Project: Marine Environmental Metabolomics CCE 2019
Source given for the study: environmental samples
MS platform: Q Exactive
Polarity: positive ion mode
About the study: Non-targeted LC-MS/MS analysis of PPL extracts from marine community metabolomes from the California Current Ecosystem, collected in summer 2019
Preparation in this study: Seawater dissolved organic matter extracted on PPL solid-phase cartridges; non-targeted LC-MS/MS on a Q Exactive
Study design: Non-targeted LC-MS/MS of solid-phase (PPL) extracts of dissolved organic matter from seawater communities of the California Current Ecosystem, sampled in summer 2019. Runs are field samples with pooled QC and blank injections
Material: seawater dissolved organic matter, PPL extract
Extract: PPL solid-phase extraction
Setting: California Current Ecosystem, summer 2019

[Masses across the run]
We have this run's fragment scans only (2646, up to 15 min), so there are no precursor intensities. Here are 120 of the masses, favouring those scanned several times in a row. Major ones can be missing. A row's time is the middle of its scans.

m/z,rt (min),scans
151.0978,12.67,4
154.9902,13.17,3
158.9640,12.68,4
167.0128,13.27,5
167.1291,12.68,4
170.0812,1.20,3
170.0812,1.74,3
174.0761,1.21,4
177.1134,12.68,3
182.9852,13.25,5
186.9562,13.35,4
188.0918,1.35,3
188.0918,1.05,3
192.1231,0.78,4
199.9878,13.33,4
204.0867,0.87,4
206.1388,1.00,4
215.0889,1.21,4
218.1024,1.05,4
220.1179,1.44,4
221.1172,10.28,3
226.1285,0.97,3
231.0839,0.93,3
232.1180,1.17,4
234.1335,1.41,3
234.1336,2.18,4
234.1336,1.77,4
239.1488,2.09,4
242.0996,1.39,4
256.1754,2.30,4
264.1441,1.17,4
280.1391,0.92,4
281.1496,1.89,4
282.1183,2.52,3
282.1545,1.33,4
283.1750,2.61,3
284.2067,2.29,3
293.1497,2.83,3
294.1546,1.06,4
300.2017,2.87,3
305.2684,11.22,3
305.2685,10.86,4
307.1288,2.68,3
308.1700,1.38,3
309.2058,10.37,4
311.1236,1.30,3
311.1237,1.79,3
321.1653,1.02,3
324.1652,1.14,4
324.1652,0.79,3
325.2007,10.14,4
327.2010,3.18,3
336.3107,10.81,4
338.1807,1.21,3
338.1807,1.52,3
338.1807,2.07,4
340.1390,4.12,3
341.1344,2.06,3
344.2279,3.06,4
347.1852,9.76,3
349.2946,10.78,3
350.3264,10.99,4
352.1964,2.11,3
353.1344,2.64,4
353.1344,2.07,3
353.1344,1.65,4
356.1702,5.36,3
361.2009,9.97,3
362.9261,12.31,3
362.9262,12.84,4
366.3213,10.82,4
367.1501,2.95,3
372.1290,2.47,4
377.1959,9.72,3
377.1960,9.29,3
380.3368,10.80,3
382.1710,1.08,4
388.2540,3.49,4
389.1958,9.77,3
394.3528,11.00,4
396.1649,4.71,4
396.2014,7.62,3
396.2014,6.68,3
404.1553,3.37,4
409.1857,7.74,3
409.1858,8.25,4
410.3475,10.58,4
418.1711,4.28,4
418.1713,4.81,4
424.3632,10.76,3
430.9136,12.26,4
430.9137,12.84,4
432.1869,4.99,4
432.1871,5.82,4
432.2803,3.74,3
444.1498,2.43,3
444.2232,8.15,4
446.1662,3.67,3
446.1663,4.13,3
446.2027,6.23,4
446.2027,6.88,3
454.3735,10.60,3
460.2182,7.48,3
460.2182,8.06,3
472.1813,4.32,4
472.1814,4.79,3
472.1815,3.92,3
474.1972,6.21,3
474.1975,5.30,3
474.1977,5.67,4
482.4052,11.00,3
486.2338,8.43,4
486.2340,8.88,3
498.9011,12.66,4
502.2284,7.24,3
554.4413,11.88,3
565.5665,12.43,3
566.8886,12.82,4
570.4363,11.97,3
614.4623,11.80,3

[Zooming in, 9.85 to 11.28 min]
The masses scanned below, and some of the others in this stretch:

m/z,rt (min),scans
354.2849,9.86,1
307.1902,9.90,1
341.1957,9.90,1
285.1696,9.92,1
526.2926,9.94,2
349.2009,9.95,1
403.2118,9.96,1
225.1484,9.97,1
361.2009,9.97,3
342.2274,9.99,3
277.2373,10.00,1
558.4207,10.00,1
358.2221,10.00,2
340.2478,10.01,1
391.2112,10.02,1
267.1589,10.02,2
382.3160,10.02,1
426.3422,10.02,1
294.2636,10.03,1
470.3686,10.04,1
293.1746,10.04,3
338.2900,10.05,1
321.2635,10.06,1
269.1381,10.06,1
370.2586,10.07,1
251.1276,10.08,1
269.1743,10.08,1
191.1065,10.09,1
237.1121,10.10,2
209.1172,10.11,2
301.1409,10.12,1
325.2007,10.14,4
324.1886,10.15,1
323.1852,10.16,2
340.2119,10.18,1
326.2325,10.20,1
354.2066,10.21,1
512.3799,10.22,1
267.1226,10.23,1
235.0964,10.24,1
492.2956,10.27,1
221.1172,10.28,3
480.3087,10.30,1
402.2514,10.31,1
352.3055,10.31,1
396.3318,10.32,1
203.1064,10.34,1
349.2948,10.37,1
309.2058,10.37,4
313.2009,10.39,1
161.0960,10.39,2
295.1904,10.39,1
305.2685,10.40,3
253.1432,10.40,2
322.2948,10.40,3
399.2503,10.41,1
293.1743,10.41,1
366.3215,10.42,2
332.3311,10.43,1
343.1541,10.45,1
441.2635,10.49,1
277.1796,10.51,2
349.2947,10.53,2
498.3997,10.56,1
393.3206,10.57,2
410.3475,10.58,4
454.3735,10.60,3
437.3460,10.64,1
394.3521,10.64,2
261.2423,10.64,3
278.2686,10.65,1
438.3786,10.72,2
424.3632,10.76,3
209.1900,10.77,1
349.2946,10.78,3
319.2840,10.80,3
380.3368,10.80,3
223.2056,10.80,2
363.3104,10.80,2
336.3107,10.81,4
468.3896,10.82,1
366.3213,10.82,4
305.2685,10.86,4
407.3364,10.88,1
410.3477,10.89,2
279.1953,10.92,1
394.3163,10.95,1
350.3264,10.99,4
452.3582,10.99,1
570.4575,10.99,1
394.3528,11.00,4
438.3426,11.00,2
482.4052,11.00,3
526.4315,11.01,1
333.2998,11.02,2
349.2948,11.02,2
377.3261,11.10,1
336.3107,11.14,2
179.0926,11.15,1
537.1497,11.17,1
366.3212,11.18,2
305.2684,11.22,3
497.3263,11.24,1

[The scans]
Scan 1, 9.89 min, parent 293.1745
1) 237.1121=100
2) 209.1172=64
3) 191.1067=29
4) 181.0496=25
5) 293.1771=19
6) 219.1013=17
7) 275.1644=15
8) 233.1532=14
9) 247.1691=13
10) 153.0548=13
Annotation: Ion C17H25O4+, likely [M+H]+ of C17H24O4; structure open. Estimated probability 0.78.
Fragment ions:
153.0548 = C8H9O3+ (C9H16O lost)
181.0496 = C9H9O4+ (C8H16 lost)
191.1067 = C12H15O2+ (C5H10O2 lost)
209.1172 = C12H17O3+ (C5H8O lost)
219.1013 = C13H15O3+ (C4H10O lost)
237.1121 = C13H17O4+ (C4H8 lost)
247.1691 = C16H23O2+ (CH2O2 lost)
275.1644 = C17H23O3+ (H2O lost)
293.1771 = C17H25O4+ precursor

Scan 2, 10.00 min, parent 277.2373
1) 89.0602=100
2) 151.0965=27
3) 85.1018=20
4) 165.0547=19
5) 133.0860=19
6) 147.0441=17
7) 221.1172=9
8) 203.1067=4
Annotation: Tentatively 2-[2-(2-nonoxyethoxy)ethoxy]ethanol, CCCCCCCCCOCCOCCOCCO (C15H32O4, [M+H]+). Estimated probability 0.62. Likely class: Organooxygen compounds.
Ranked candidates for C15H32O4 [M+H]+:
2-[2-(2-nonoxyethoxy)ethoxy]ethanol, CCCCCCCCCOCCOCCOCCO (0.62)
none of these (0.38)
Fragment ions:
85.1018 = C6H13+ (C9H20O4 lost)
151.0965 = C6H15O4+ (C9H18 lost)

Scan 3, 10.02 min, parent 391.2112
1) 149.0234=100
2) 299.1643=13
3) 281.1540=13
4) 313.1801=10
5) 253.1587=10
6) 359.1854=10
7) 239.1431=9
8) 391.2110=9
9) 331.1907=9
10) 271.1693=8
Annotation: The ion is C22H31O6+. Estimated probability 1.00.
Fragment ions:
149.0234 = C8H5O3+
239.1431 = C17H19O+ (C5H12O5 lost)
253.1587 = C18H21O+ (C4H10O5 lost)
271.1693 = C18H23O2+ (C4H8O4 lost)
281.1540 = C19H21O2+
299.1643 = C19H23O3+ (C3H8O3 lost)
313.1801 = C20H25O3+ (C2H6O3 lost)
331.1907 = C20H27O4+ (C2H4O2 lost)
359.1854 = C21H27O5+ (CH4O lost)
391.2110 = C22H31O6+ precursor

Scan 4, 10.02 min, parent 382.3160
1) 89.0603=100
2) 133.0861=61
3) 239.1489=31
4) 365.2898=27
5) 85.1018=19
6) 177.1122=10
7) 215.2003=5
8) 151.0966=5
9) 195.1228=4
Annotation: Ion C19H44NO6+, likely [M+NH4]+ of C19H40O6; structure open. Estimated probability 1.00. Likely class: Organooxygen compounds.
Fragment ions:
85.1018 = C6H13+
89.0603 = C4H9O2+
133.0861 = C6H13O3+
151.0966 = C6H15O4+
177.1122 = C8H17O4+
195.1228 = C8H19O5+ (C11H25NO lost)
239.1489 = C10H23O6+ (C9H21N lost)
365.2898 = C19H41O6+ (NH3 lost)

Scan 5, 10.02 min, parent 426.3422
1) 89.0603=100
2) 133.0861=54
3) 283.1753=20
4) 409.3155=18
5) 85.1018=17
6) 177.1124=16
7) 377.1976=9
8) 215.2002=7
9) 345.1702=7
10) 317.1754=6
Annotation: Ion C21H48NO7+, likely [M+NH4]+ of C21H44O7; structure open. Estimated probability 0.99. Likely class: Organooxygen compounds.
Ranked candidates for C21H44O7 [M+NH4]+:
CCCCCCCCCOCCOCCOCCOCCOCCOCCO (0.27)
none of these (0.73)
Fragment ions:
85.1018 = C6H13+
89.0603 = C4H9O2+
133.0861 = C6H13O3+
177.1124 = C8H17O4+
215.2002 = C13H27O2+
283.1753 = C12H27O7+ (C9H21N lost)

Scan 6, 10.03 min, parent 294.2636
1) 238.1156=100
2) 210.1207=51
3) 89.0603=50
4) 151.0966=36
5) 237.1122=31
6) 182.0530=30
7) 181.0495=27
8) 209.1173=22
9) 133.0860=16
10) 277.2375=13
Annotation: Elutes with scan 2, and the two masses fit one molecule, C15H32O4, as [M+H]+ there and [M+NH4]+ here. The ion is then C15H36NO4+.

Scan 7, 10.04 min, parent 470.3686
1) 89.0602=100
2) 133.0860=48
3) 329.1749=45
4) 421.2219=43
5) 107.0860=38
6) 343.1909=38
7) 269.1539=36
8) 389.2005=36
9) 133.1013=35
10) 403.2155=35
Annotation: Ion C23H52NO8+, likely [M+NH4]+ of C23H48O8; structure open. This scan alone may not settle the call. Estimated probability 0.92.
Ranked candidates for C23H48O8 [M+NH4]+:
CCCCCCCCCOCCOCCOCCOCCOCCOCCOCCO (0.20)
none of these (0.80)
Fragment ions:
89.0602 = C4H9O2+
107.0860 = C8H11+
133.0860 = C6H13O3+
133.1013 = C10H13+

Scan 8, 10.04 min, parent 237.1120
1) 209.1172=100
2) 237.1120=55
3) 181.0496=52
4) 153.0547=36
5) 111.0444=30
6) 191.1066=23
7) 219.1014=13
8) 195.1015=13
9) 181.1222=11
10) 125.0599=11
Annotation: The ion is C13H17O4+. Estimated probability 0.99.
Fragment ions:
111.0444 = C6H7O2+ (C7H10O2 lost)
125.0599 = C7H9O2+ (C6H8O2 lost)
153.0547 = C8H9O3+ (C5H8O lost)
181.0496 = C9H9O4+ (C4H8 lost)
181.1222 = C11H17O2+ (C2O2 lost)
191.1066 = C12H15O2+ (CH2O2 lost)
195.1015 = C11H15O3+ (C2H2O lost)
209.1172 = C12H17O3+ (CO lost)
219.1014 = C13H15O3+ (H2O lost)
237.1120 = C13H17O4+ precursor

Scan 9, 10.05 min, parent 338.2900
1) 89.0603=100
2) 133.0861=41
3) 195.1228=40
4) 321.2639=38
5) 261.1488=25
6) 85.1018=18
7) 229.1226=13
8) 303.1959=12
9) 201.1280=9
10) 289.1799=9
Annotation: [M+NH4]+ of C17H36O5; a weak lead is 2-[2-[2-(2-nonoxyethoxy)ethoxy]ethoxy]ethanol, CCCCCCCCCOCCOCCOCCOCCO or something close to it. Estimated probability 0.51. Likely class: Organooxygen compounds.
Ranked candidates for C17H36O5 [M+NH4]+:
2-[2-[2-(2-nonoxyethoxy)ethoxy]ethoxy]ethanol, CCCCCCCCCOCCOCCOCCOCCO (0.34)
none of these (0.66)
Fragment ions:
85.1018 = C6H13+
195.1228 = C8H19O5+ (C9H21N lost)
321.2639 = C17H37O5+ (NH3 lost)

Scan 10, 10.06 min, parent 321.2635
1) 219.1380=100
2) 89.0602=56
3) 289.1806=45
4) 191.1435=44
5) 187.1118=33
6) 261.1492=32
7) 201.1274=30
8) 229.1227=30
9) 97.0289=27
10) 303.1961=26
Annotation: Elutes with scan 9, and the two masses fit one molecule, C17H36O5, as [M+NH4]+ there and [M+H]+ here. That would make the ion C17H37O5+.

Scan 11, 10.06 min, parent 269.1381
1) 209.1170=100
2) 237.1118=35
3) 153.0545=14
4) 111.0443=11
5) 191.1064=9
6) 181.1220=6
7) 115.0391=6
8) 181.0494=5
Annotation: Ion C14H21O5+, likely [M+H]+ of C14H20O5; structure open. Estimated probability 0.99.
Ranked candidates for C14H20O5 [M+H]+:
methyl 5-(4,4-dimethyl-2,6-dioxocyclohexyl)-5-oxopentanoate, COC(=O)CCCC(=O)C1C(=O)CC(C)(C)CC1=O (0.18)
COC(=O)CC1CCOC(=O)C12CC(C)(C)CC2=O (0.12)
COC(=O)CCC(O)=C1C(=O)CC(C)(C)C(C)C1=O (in silico) (0.04)
none of these (0.66)
Fragment ions:
111.0443 = C6H7O2+ (C8H14O3 lost)
115.0391 = C5H7O3+ (C9H14O2 lost)
153.0545 = C8H9O3+ (C6H12O2 lost)
181.0494 = C9H9O4+ (C5H12O lost)
181.1220 = C11H17O2+ (C3H4O3 lost)
191.1064 = C12H15O2+ (C2H6O3 lost)
209.1170 = C12H17O3+ (C2H4O2 lost)

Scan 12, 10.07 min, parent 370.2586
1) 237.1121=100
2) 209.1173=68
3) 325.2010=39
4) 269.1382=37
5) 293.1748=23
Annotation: Tentative composition C20H36NO5+. Estimated probability 0.58.
Fragment ions:
209.1173 = C12H17O3+ (C8H19NO2 lost)
269.1382 = C14H21O5+ (C6H15N lost)
293.1748 = C17H25O4+
325.2010 = C18H29O5+ (C2H7N lost)

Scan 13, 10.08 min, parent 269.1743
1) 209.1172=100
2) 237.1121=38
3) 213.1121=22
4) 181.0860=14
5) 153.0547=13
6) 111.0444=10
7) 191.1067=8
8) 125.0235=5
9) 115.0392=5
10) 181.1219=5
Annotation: Ion C15H25O4+, likely [M+H]+ of C15H24O4; structure open. Estimated probability 0.76.
Fragment ions:
111.0444 = C6H7O2+ (C9H18O2 lost)
115.0392 = C5H7O3+ (C10H18O lost)
125.0235 = C6H5O3+ (C9H20O lost)
153.0547 = C8H9O3+ (C7H16O lost)
181.0860 = C10H13O3+ (C5H12O lost)
181.1219 = C11H17O2+ (C4H8O2 lost)
191.1067 = C12H15O2+
209.1172 = C12H17O3+ (C3H8O lost)
213.1121 = C11H17O4+ (C4H8 lost)

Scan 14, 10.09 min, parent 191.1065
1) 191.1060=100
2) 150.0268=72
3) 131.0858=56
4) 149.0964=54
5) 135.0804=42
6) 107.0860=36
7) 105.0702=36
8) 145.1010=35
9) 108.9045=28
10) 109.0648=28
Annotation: The ion is C12H15O2+. Estimated probability 1.00.
Fragment ions:
105.0702 = C8H9+ (C4H6O2 lost)
107.0860 = C8H11+ (C4H4O2 lost)
109.0648 = C7H9O+ (C5H6O lost)
131.0858 = C10H11+ (C2H4O2 lost)
135.0804 = C9H11O+ (C3H4O lost)
145.1010 = C11H13+ (CH2O2 lost)
149.0964 = C10H13O+ (C2H2O lost)
191.1060 = C12H15O2+ precursor

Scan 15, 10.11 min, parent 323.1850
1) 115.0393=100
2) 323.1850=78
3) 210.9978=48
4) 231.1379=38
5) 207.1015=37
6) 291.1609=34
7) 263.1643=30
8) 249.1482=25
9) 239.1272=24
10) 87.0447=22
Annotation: Ion C18H27O5+, likely [M+H]+ of C18H26O5; structure open. Estimated probability 0.71.
Fragment ions:
87.0447 = C4H7O2+
115.0393 = C5H7O3+
207.1015 = C12H15O3+ (C6H12O2 lost)
231.1379 = C15H19O2+ (C3H8O3 lost)
263.1643 = C16H23O3+ (C2H4O2 lost)
291.1609 = C17H23O4+ (CH4O lost)
323.1850 = C18H27O5+ precursor

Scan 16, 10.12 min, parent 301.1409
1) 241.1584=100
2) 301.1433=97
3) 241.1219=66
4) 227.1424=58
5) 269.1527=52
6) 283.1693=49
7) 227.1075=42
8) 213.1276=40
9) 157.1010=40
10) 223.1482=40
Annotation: Ion C16H22NaO4+, likely [M+Na]+ of C16H22O4; structure open. Estimated probability 0.87.
Fragment ions:
157.1010 = C12H13+ (C4H9NaO4 lost)
213.1276 = C15H17O+
227.1075 = C15H15O2+
301.1433 = C16H22NaO4+ precursor

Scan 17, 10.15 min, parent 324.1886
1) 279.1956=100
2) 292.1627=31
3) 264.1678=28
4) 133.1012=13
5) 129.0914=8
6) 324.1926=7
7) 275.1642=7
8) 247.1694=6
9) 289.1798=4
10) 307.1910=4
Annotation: Tentative composition C18H27O5+. The selected precursor is its M+1 isotope peak. Estimated probability 0.79.

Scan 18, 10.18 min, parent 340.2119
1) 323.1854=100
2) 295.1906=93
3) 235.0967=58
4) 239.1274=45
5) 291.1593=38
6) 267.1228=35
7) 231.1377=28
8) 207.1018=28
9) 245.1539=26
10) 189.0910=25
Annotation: Elutes with scan 15, and together they fit one molecule, C18H26O5, as [M+H]+ there and [M+NH4]+ here. That would make the ion C18H30NO5+.
Fragment ions:
207.1018 = C12H15O3+ (C6H15NO2 lost)
231.1377 = C15H19O2+
245.1539 = C16H21O2+
267.1228 = C14H19O5+ (C4H11N lost)
291.1593 = C17H23O4+
295.1906 = C17H27O4+ (CH3NO lost)
323.1854 = C18H27O5+ (NH3 lost)

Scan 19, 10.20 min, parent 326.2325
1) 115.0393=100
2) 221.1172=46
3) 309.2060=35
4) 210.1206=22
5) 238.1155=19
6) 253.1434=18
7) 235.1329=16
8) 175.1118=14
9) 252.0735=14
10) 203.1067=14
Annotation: Tentative composition C18H32NO4+. Estimated probability 0.82.
Fragment ions:
115.0393 = C5H7O3+
175.1118 = C12H15O+
253.1434 = C14H21O4+ (C4H11N lost)
309.2060 = C18H29O4+ (NH3 lost)

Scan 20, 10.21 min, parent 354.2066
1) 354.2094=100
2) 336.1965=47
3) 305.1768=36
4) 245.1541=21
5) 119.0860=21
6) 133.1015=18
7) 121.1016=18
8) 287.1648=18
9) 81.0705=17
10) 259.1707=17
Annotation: Tentative composition C22H28NO3+. Estimated probability 0.89.
Fragment ions:
81.0705 = C6H9+
119.0860 = C9H11+
121.1016 = C9H13+
133.1015 = C10H13+
245.1541 = C16H21O2+ (C6H7NO lost)
259.1707 = C17H23O2+ (C5H5NO lost)
287.1648 = C18H23O3+ (C4H5N lost)
336.1965 = C22H26NO2+ (H2O lost)
354.2094 = C22H28NO3+ precursor

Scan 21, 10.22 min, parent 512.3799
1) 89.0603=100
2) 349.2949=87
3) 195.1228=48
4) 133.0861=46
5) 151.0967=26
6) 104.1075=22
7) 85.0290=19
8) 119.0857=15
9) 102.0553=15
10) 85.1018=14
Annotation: Tentative composition C25H54NO9+. Estimated probability 0.79.
Fragment ions:
85.0290 = C4H5O2+
85.1018 = C6H13+
89.0603 = C4H9O2+
119.0857 = C9H11+
133.0861 = C6H13O3+
151.0967 = C6H15O4+
195.1228 = C8H19O5+
349.2949 = C19H41O5+ (C6H13NO4 lost)

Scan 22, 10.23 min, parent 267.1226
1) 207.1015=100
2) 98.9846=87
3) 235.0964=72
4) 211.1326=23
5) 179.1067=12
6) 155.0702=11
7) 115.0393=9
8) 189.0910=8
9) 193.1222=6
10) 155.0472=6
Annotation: Ion C14H19O5+, likely [M+H]+ of C14H18O5; structure open. Estimated probability 0.88.
Fragment ions:
115.0393 = C5H7O3+ (C9H12O2 lost)
155.0702 = C8H11O3+ (C6H8O2 lost)
179.1067 = C11H15O2+ (C3H4O3 lost)
189.0910 = C12H13O2+ (C2H6O3 lost)
193.1222 = C12H17O2+ (C2H2O3 lost)
207.1015 = C12H15O3+ (C2H4O2 lost)
211.1326 = C12H19O3+ (C2O2 lost)
235.0964 = C13H15O4+ (CH4O lost)

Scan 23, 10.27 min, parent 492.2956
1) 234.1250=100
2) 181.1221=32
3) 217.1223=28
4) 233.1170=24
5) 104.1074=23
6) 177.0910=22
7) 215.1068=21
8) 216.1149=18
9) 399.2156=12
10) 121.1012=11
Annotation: Tentative composition C27H42NO7+. Estimated probability 0.76.
Fragment ions:
121.1012 = C9H13+
177.0910 = C11H13O2+
181.1221 = C11H17O2+
215.1068 = C14H15O2+
216.1149 = C14H16O2+•
217.1223 = C14H17O2+
233.1170 = C14H17O3+
234.1250 = C14H18O3+•

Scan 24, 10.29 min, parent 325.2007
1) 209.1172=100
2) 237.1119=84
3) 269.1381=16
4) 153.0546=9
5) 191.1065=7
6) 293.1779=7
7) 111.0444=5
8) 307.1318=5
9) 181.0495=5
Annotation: Ion C18H29O5+, likely [M+H]+ of C18H28O5; structure open. Estimated probability 0.82.
Fragment ions:
111.0444 = C6H7O2+
153.0546 = C8H9O3+ (C10H20O2 lost)
181.0495 = C9H9O4+ (C9H20O lost)
191.1065 = C12H15O2+ (C6H14O3 lost)
209.1172 = C12H17O3+ (C6H12O2 lost)
237.1119 = C13H17O4+ (C5H12O lost)

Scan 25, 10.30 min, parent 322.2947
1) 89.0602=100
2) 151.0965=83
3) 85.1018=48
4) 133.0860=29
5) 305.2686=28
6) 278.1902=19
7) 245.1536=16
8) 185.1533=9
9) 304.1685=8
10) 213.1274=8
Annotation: [M+NH4]+ of C17H36O4; a weak lead is 2-[2-(2-undecoxyethoxy)ethoxy]ethanol, CCCCCCCCCCCOCCOCCOCCO or something close to it. Estimated probability 0.66.
Fragment ions:
85.1018 = C6H13+
151.0965 = C6H15O4+ (C11H25N lost)
305.2686 = C17H37O4+ (NH3 lost)

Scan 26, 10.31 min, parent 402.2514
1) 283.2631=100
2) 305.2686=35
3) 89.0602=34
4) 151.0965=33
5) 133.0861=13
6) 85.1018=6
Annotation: Tentative composition C17H40NO7S+. Estimated probability 0.79.
Fragment ions:
85.1018 = C6H13+
89.0602 = C4H9O2+
133.0861 = C6H13O3+
151.0965 = C6H15O4+
305.2686 = C17H37O4+ (H3NO3S lost)

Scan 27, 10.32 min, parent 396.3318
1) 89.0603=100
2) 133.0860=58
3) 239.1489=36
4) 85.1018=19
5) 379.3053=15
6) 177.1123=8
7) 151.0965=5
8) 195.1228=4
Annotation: [M+NH4]+ of C20H42O6; a weak lead is 2-[2-[2-[2-(2-decoxyethoxy)ethoxy]ethoxy]ethoxy]ethanol, CCCCCCCCCCOCCOCCOCCOCCOCCO or something close to it. Estimated probability 0.51.
Fragment ions:
85.1018 = C6H13+
89.0603 = C4H9O2+
133.0860 = C6H13O3+
151.0965 = C6H15O4+
177.1123 = C8H17O4+
195.1228 = C8H19O5+
239.1489 = C10H23O6+ (C10H23N lost)
379.3053 = C20H43O6+ (NH3 lost)

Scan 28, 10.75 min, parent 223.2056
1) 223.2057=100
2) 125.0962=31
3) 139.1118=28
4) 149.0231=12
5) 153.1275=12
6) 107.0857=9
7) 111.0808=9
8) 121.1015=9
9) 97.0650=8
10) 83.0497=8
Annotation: Ion C15H27O+, likely [M+H]+ of C15H26O; structure open. Estimated probability 0.96.
Fragment ions:
83.0497 = C5H7O+ (C10H20 lost)
97.0650 = C6H9O+ (C9H18 lost)
107.0857 = C8H11+ (C7H16O lost)
111.0808 = C7H11O+ (C8H16 lost)
121.1015 = C9H13+ (C6H14O lost)
125.0962 = C8H13O+ (C7H14 lost)
139.1118 = C9H15O+ (C6H12 lost)
153.1275 = C10H17O+ (C5H10 lost)
223.2057 = C15H27O+ precursor

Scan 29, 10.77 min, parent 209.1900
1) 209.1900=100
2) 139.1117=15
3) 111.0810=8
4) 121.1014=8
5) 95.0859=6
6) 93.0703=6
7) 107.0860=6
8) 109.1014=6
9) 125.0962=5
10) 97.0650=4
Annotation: The ion is C14H25O+. Estimated probability 1.00.
Fragment ions:
93.0703 = C7H9+ (C7H16O lost)
95.0859 = C7H11+ (C7H14O lost)
97.0650 = C6H9O+ (C8H16 lost)
107.0860 = C8H11+ (C6H14O lost)
109.1014 = C8H13+ (C6H12O lost)
111.0810 = C7H11O+ (C7H14 lost)
121.1014 = C9H13+ (C5H12O lost)
125.0962 = C8H13O+ (C6H12 lost)
139.1117 = C9H15O+ (C5H10 lost)
209.1900 = C14H25O+ precursor

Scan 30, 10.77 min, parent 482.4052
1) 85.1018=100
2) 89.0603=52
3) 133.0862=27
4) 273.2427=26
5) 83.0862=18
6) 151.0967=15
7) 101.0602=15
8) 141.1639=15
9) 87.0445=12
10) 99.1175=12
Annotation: Ion C25H56NO7+, likely [M+NH4]+ of C25H52O7; structure open. Estimated probability 0.93.
Fragment ions:
83.0862 = C6H11+
85.1018 = C6H13+
87.0445 = C4H7O2+
99.1175 = C7H15+
101.0602 = C5H9O2+
141.1639 = C10H21+
151.0967 = C6H15O4+

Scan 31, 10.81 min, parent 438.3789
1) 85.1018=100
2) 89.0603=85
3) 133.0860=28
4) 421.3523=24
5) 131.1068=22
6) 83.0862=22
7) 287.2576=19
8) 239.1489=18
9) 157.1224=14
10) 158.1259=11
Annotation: Ion C23H52NO6+, likely [M+NH4]+ of C23H48O6; structure open. Estimated probability 0.96.
Fragment ions:
83.0862 = C6H11+
85.1018 = C6H13+
131.1068 = C7H15O2+
157.1224 = C9H17O2+
239.1489 = C10H23O6+ (C13H29N lost)
421.3523 = C23H49O6+ (NH3 lost)

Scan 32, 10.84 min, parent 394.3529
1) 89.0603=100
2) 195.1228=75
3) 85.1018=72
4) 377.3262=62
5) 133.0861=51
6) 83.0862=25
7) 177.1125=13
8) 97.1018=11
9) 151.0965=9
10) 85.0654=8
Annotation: Ion C21H48NO5+, likely [M+NH4]+ of C21H44O5; structure open. Estimated probability 0.97.
Ranked candidates for C21H44O5 [M+NH4]+:
2-[2-[2-(2-tridecoxyethoxy)ethoxy]ethoxy]ethanol, CCCCCCCCCCCCCOCCOCCOCCOCCO (0.39)
2-[2-[2-[2-(11-methyldodecoxy)ethoxy]ethoxy]ethoxy]ethanol, CC(C)CCCCCCCCCCOCCOCCOCCOCCO (0.11)
CCCCCCCCCC(C)CCOCCOCCOCCOCCO (in silico) (0.03)
none of these (0.47)
Fragment ions:
83.0862 = C6H11+
85.0654 = C5H9O+
85.1018 = C6H13+
97.1018 = C7H13+
151.0965 = C6H15O4+
195.1228 = C8H19O5+ (C13H29N lost)
377.3262 = C21H45O5+ (NH3 lost)

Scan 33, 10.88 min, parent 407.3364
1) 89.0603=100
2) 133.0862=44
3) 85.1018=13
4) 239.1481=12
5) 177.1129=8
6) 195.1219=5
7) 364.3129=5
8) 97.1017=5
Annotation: C22H46O6, [M+H]+: Laureth-5 or an isomer (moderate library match). C(CCCCCCCCCCC)OCCOCCOCCOCCOCCO The spectrum does not place double bonds or branches.
Fragment ions:
85.1018 = C6H13+
97.1017 = C7H13+

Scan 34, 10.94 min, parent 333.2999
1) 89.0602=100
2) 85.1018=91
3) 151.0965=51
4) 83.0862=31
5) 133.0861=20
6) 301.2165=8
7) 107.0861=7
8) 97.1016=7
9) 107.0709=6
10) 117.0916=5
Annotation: Ion C19H41O4+, likely [M+H]+ of C19H40O4; structure open. Estimated probability 0.95.
Ranked candidates for C19H40O4 [M+H]+:
2-[2-(2-tridecoxyethoxy)ethoxy]ethanol, CCCCCCCCCCCCCOCCOCCOCCO (0.51)
none of these (0.49)
Fragment ions:
83.0862 = C6H11+
85.1018 = C6H13+
97.1016 = C7H13+
107.0709 = C4H11O3+
107.0861 = C8H11+
117.0916 = C6H13O2+
151.0965 = C6H15O4+ (C13H26 lost)

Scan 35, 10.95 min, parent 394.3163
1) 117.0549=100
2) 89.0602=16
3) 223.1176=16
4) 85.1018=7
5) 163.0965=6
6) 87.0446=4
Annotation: Ion C20H44NO6+, likely [M+NH4]+ of C20H40O6; structure open. Estimated probability 0.98. Likely class: Carboxylic acids and derivatives.
Ranked candidates for C20H40O6 [M+NH4]+:
CCCCCCCCCCCOCCOCCOCCOCC(=O)OC (in silico) (0.12)
none of these (0.88)
Fragment ions:
85.1018 = C6H13+
87.0446 = C4H7O2+
89.0602 = C4H9O2+
117.0549 = C5H9O3+
163.0965 = C7H15O4+
223.1176 = C9H19O6+ (C11H25N lost)

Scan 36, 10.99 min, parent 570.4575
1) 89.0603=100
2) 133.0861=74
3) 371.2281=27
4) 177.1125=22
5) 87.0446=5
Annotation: Ion C29H64NO9+, likely [M+NH4]+ of C29H60O9; structure open. Estimated probability 0.95.
Ranked candidates for C29H60O9 [M+NH4]+:
CCCCCCCCCCCC(C)OCCOCCOCCOCCOCCOCCOCCOCCO (0.26)
CCCCCCCCCCCCCOCCOCCOCCOCCOCCOCCOCCOCCO (0.14)
CCCCCCCCCCC(CC)OCCOCCOCCOCCOCCOCCOCCOCCO (in silico) (0.04)
CCCCCCC(CCCCCC)OCCOCCOCCOCCOCCOCCOCCOCCO (in silico) (0.03)
none of these (0.53)
Fragment ions:
87.0446 = C4H7O2+
89.0603 = C4H9O2+
133.0861 = C6H13O3+
177.1125 = C8H17O4+
371.2281 = C16H35O9+ (C13H29N lost)

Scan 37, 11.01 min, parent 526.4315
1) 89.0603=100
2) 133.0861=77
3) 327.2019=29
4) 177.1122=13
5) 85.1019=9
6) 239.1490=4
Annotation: Ion C27H60NO8+, likely [M+NH4]+ of C27H56O8; structure open. Estimated probability 0.98.
Ranked candidates for C27H56O8 [M+NH4]+:
CCCCCCCCCCCCCOCCOCCOCCOCCOCCOCCOCCO (0.19)
CCCCCCCCCCCC(C)OCCOCCOCCOCCOCCOCCOCCO (in silico) (0.10)
none of these (0.71)
Fragment ions:
85.1019 = C6H13+
239.1490 = C10H23O6+
327.2019 = C14H31O8+ (C13H29N lost)

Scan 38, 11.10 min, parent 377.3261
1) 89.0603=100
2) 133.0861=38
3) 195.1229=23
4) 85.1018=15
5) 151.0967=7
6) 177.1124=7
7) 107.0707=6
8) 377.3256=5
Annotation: The ion is C21H45O5+. Estimated probability 1.00.
Fragment ions:
85.1018 = C6H13+
107.0707 = C4H11O3+
151.0967 = C6H15O4+
195.1229 = C8H19O5+ (C13H26 lost)
377.3256 = C21H45O5+ precursor

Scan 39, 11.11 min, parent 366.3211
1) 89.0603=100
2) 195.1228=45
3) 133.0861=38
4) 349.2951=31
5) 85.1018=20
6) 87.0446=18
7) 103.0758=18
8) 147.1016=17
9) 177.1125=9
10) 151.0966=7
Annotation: Ion C19H44NO5+, likely [M+NH4]+ of C19H40O5; structure open. Estimated probability 0.96.
Ranked candidates for C19H40O5 [M+NH4]+:
2-[2-[2-(2-undecoxyethoxy)ethoxy]ethoxy]ethanol, CCCCCCCCCCCOCCOCCOCCOCCO (0.49)
none of these (0.51)
Fragment ions:
85.1018 = C6H13+
87.0446 = C4H7O2+
103.0758 = C5H11O2+
147.1016 = C7H15O3+
151.0966 = C6H15O4+
195.1228 = C8H19O5+ (C11H25N lost)
349.2951 = C19H41O5+ (NH3 lost)

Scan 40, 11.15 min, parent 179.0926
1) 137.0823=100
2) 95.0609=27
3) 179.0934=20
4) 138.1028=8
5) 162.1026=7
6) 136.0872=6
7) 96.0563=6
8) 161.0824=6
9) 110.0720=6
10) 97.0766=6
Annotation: The ion is C8H11N4O+. Estimated probability 0.96.
Fragment ions:
95.0609 = C5H7N2+ (C3H4N2O lost)
96.0563 = C4H6N3+ (C4H5NO lost)
97.0766 = C5H9N2+ (C3H2N2O lost)
110.0720 = C5H8N3+ (C3H3NO lost)
136.0872 = C7H10N3+ (HNCO lost)
137.0823 = C6H9N4+ (C2H2O lost)
161.0824 = C8H9N4+ (H2O lost)
179.0934 = C8H11N4O+ precursor

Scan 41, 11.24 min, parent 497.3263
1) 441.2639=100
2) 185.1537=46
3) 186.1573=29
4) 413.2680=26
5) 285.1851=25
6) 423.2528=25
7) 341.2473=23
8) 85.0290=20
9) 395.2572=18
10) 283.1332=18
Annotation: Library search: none. No confident formula. Neutral losses: C4H8 to 441.2639. Low-mass fragments fit 85.0290 C4H5O2+.

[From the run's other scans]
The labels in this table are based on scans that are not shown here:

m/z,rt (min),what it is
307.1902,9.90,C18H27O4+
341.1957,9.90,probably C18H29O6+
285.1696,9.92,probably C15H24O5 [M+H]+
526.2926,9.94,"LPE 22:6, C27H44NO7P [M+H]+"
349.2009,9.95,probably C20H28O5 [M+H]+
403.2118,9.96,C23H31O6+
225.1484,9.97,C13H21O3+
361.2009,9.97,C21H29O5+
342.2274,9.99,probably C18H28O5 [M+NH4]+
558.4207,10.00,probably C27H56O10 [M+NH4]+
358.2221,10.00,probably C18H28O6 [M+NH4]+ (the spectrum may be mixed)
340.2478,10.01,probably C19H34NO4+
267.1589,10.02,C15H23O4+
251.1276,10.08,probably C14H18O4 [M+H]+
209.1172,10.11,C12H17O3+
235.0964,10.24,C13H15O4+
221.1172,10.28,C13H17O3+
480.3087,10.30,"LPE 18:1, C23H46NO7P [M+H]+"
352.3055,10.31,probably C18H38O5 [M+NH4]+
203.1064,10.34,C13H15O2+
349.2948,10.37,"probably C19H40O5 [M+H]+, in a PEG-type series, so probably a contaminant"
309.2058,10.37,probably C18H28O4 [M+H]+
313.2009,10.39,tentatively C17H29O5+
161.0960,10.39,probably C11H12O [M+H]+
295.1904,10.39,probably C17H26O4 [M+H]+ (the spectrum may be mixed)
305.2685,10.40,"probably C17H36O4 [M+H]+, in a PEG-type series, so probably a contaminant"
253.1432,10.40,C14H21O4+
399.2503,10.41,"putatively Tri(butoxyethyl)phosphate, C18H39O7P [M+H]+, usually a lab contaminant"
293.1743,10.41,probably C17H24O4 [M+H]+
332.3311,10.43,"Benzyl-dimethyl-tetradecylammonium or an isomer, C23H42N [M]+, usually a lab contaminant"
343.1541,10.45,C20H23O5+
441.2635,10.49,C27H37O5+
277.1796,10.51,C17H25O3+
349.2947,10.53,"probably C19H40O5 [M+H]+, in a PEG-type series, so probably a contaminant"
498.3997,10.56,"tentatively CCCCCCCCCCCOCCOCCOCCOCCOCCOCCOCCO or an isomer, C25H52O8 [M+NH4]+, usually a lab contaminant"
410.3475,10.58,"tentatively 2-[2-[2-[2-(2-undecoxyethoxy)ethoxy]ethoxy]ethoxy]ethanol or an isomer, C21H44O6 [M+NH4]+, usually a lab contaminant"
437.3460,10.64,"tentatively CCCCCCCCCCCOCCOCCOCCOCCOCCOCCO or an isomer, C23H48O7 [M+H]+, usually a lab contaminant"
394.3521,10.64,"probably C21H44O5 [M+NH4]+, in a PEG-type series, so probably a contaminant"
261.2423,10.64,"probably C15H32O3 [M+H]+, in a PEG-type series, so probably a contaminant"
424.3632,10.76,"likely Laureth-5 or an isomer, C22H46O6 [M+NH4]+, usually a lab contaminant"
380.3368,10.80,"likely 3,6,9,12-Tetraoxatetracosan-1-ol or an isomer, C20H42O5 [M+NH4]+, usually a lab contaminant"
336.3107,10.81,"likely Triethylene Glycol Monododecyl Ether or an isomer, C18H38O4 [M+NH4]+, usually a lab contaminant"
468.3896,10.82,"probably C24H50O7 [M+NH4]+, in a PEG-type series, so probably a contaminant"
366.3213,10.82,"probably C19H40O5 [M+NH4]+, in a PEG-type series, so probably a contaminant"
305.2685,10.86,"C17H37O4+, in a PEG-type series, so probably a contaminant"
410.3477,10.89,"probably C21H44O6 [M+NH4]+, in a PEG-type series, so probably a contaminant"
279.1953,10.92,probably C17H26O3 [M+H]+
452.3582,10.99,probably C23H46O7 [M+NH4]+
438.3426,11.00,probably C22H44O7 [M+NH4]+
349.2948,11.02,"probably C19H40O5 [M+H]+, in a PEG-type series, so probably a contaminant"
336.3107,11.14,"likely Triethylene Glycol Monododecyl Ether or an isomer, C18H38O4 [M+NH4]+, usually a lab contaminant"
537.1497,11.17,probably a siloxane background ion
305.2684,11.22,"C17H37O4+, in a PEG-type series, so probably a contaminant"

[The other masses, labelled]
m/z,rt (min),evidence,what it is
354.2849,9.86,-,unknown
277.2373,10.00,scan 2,"tentatively 2-[2-(2-nonoxyethoxy)ethoxy]ethanol, C15H32O4 [M+H]+, usually a lab contaminant"
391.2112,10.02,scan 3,C22H31O6+
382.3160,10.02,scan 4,"probably C19H40O6 [M+NH4]+, in a PEG-type series, so probably a contaminant"
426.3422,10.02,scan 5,"probably C21H44O7 [M+NH4]+, in a PEG-type series, so probably a contaminant"
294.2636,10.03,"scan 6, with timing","probably [M+NH4]+ of the molecule that gives 277.2373 (tentatively 2-[2-(2-nonoxyethoxy)ethoxy]ethanol), usually a lab contaminant"
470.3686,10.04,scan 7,"probably C23H48O8 [M+NH4]+, in a PEG-type series, so probably a contaminant"
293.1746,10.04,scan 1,probably C17H24O4 [M+H]+
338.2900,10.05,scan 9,"tentatively 2-[2-[2-(2-nonoxyethoxy)ethoxy]ethoxy]ethanol or an isomer, C17H36O5 [M+NH4]+, usually a lab contaminant"
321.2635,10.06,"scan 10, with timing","probably [M+H]+ of the molecule that gives 338.2900 (C17H36O5), usually a lab contaminant"
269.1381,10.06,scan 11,probably C14H20O5 [M+H]+
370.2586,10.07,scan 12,tentatively C20H36NO5+
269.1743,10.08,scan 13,probably C15H24O4 [M+H]+
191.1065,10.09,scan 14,C12H15O2+
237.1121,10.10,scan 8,C13H17O4+
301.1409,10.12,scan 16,probably C16H22O4 [M+Na]+
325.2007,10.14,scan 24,probably C18H28O5 [M+H]+
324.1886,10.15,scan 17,perhaps an isotope peak of C18H27O5+
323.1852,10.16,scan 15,probably C18H26O5 [M+H]+
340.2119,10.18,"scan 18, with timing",probably [M+NH4]+ of the molecule that gives 323.1852 (C18H26O5)
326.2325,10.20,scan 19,tentatively C18H32NO4+
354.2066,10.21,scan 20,tentatively C22H28NO3+
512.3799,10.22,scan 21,tentatively C25H54NO9+
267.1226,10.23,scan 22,probably C14H18O5 [M+H]+
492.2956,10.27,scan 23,tentatively C27H42NO7+
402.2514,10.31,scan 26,tentatively C17H40NO7S+
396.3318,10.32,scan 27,"tentatively 2-[2-[2-[2-(2-decoxyethoxy)ethoxy]ethoxy]ethoxy]ethanol or an isomer, C20H42O6 [M+NH4]+, usually a lab contaminant"
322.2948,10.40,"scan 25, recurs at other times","tentatively 2-[2-(2-undecoxyethoxy)ethoxy]ethanol or an isomer, C17H36O4 [M+NH4]+, usually a lab contaminant (perhaps background, or a peak's tail)"
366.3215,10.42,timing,"probably [M+NH4]+ of the molecule that gives 349.2948 (C19H40O5), in a PEG-type series, so probably a contaminant"
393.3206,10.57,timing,"probably [M+H]+ of the molecule that gives 410.3475 (C21H44O6), usually a lab contaminant"
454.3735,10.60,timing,"probably [M+NH4]+ of the molecule that gives 437.3460 (tentatively CCCCCCCCCCCOCCOCCOCCOCCOCCOCCO or an isomer), usually a lab contaminant"
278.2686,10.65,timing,"probably [M+NH4]+ of the molecule that gives 261.2423 (C15H32O3), in a PEG-type series, so probably a contaminant"
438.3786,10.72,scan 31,"probably C23H48O6 [M+NH4]+, in a PEG-type series, so probably a contaminant"
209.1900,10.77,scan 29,C14H25O+
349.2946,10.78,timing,"probably [M+H]+ of the molecule that gives 366.3213 (C19H40O5), in a PEG-type series, so probably a contaminant"
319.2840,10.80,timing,"probably [M+H]+ of the molecule that gives 336.3107 (likely Triethylene Glycol Monododecyl Ether or an isomer), usually a lab contaminant"
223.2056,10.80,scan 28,probably C15H26O [M+H]+
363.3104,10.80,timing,"probably [M+H]+ of the molecule that gives 380.3368 (likely 3,6,9,12-Tetraoxatetracosan-1-ol or an isomer), usually a lab contaminant"
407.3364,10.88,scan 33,"tentatively Laureth-5 or an isomer, C22H46O6 [M+H]+, usually a lab contaminant"
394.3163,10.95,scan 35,probably C20H40O6 [M+NH4]+
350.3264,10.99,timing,probably [M+NH4]+ of the molecule that gives 333.2998 (C19H40O4)
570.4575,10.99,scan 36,"probably C29H60O9 [M+NH4]+, in a PEG-type series, so probably a contaminant"
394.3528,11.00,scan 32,"probably C21H44O5 [M+NH4]+, in a PEG-type series, so probably a contaminant"
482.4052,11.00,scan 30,"probably C25H52O7 [M+NH4]+, in a PEG-type series, so probably a contaminant"
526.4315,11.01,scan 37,"probably C27H56O8 [M+NH4]+, in a PEG-type series, so probably a contaminant"
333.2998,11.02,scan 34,probably C19H40O4 [M+H]+
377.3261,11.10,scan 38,C21H45O5+
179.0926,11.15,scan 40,C8H11N4O+
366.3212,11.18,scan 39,"probably C19H40O5 [M+NH4]+, in a PEG-type series, so probably a contaminant"
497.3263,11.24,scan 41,unknown

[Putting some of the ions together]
- At 10.00 min, 2 masses probably come from one molecule, tentatively 2-[2-(2-nonoxyethoxy)ethoxy]ethanol (C15H32O4), usually a lab contaminant: 277.2373 [M+H]+ and 294.2636 [M+NH4]+.
- At 10.05 min, 2 masses probably come from one molecule, tentatively 2-[2-[2-(2-nonoxyethoxy)ethoxy]ethoxy]ethanol or an isomer (C17H36O5), usually a lab contaminant: 338.2900 [M+NH4]+ and 321.2635 [M+H]+.
- At 10.16 min, 2 masses probably come from one molecule, C18H26O5: 323.1852 [M+H]+ and 340.2119 [M+NH4]+.
- At 10.37 min, 2 masses probably come from one molecule, C19H40O5, in a PEG-type series, so probably a contaminant: 349.2948 [M+H]+ and 366.3215 [M+NH4]+.
- At 10.58 min, 2 masses probably come from one molecule, tentatively 2-[2-[2-[2-(2-undecoxyethoxy)ethoxy]ethoxy]ethoxy]ethanol or an isomer (C21H44O6), usually a lab contaminant: 410.3475 [M+NH4]+ and 393.3206 [M+H]+.
- At 10.64 min, 2 masses probably come from one molecule, tentatively CCCCCCCCCCCOCCOCCOCCOCCOCCOCCO or an isomer (C23H48O7), usually a lab contaminant: 437.3460 [M+H]+ and 454.3735 [M+NH4]+.
- At 10.64 min, 2 masses probably come from one molecule, C15H32O3, in a PEG-type series, so probably a contaminant: 261.2423 [M+H]+ and 278.2686 [M+NH4]+.
- At 10.80 min, 2 masses probably come from one molecule, likely 3,6,9,12-Tetraoxatetracosan-1-ol or an isomer (C20H42O5), usually a lab contaminant: 380.3368 [M+NH4]+ and 363.3104 [M+H]+.
- At 10.81 min, 2 masses probably come from one molecule, likely Triethylene Glycol Monododecyl Ether or an isomer (C18H38O4), usually a lab contaminant: 336.3107 [M+NH4]+ and 319.2840 [M+H]+.
- At 10.82 min, 2 masses probably come from one molecule, C19H40O5, in a PEG-type series, so probably a contaminant: 366.3213 [M+NH4]+ and 349.2946 [M+H]+.
- At 11.02 min, 2 masses probably come from one molecule, C19H40O4: 333.2998 [M+H]+ and 350.3264 [M+NH4]+.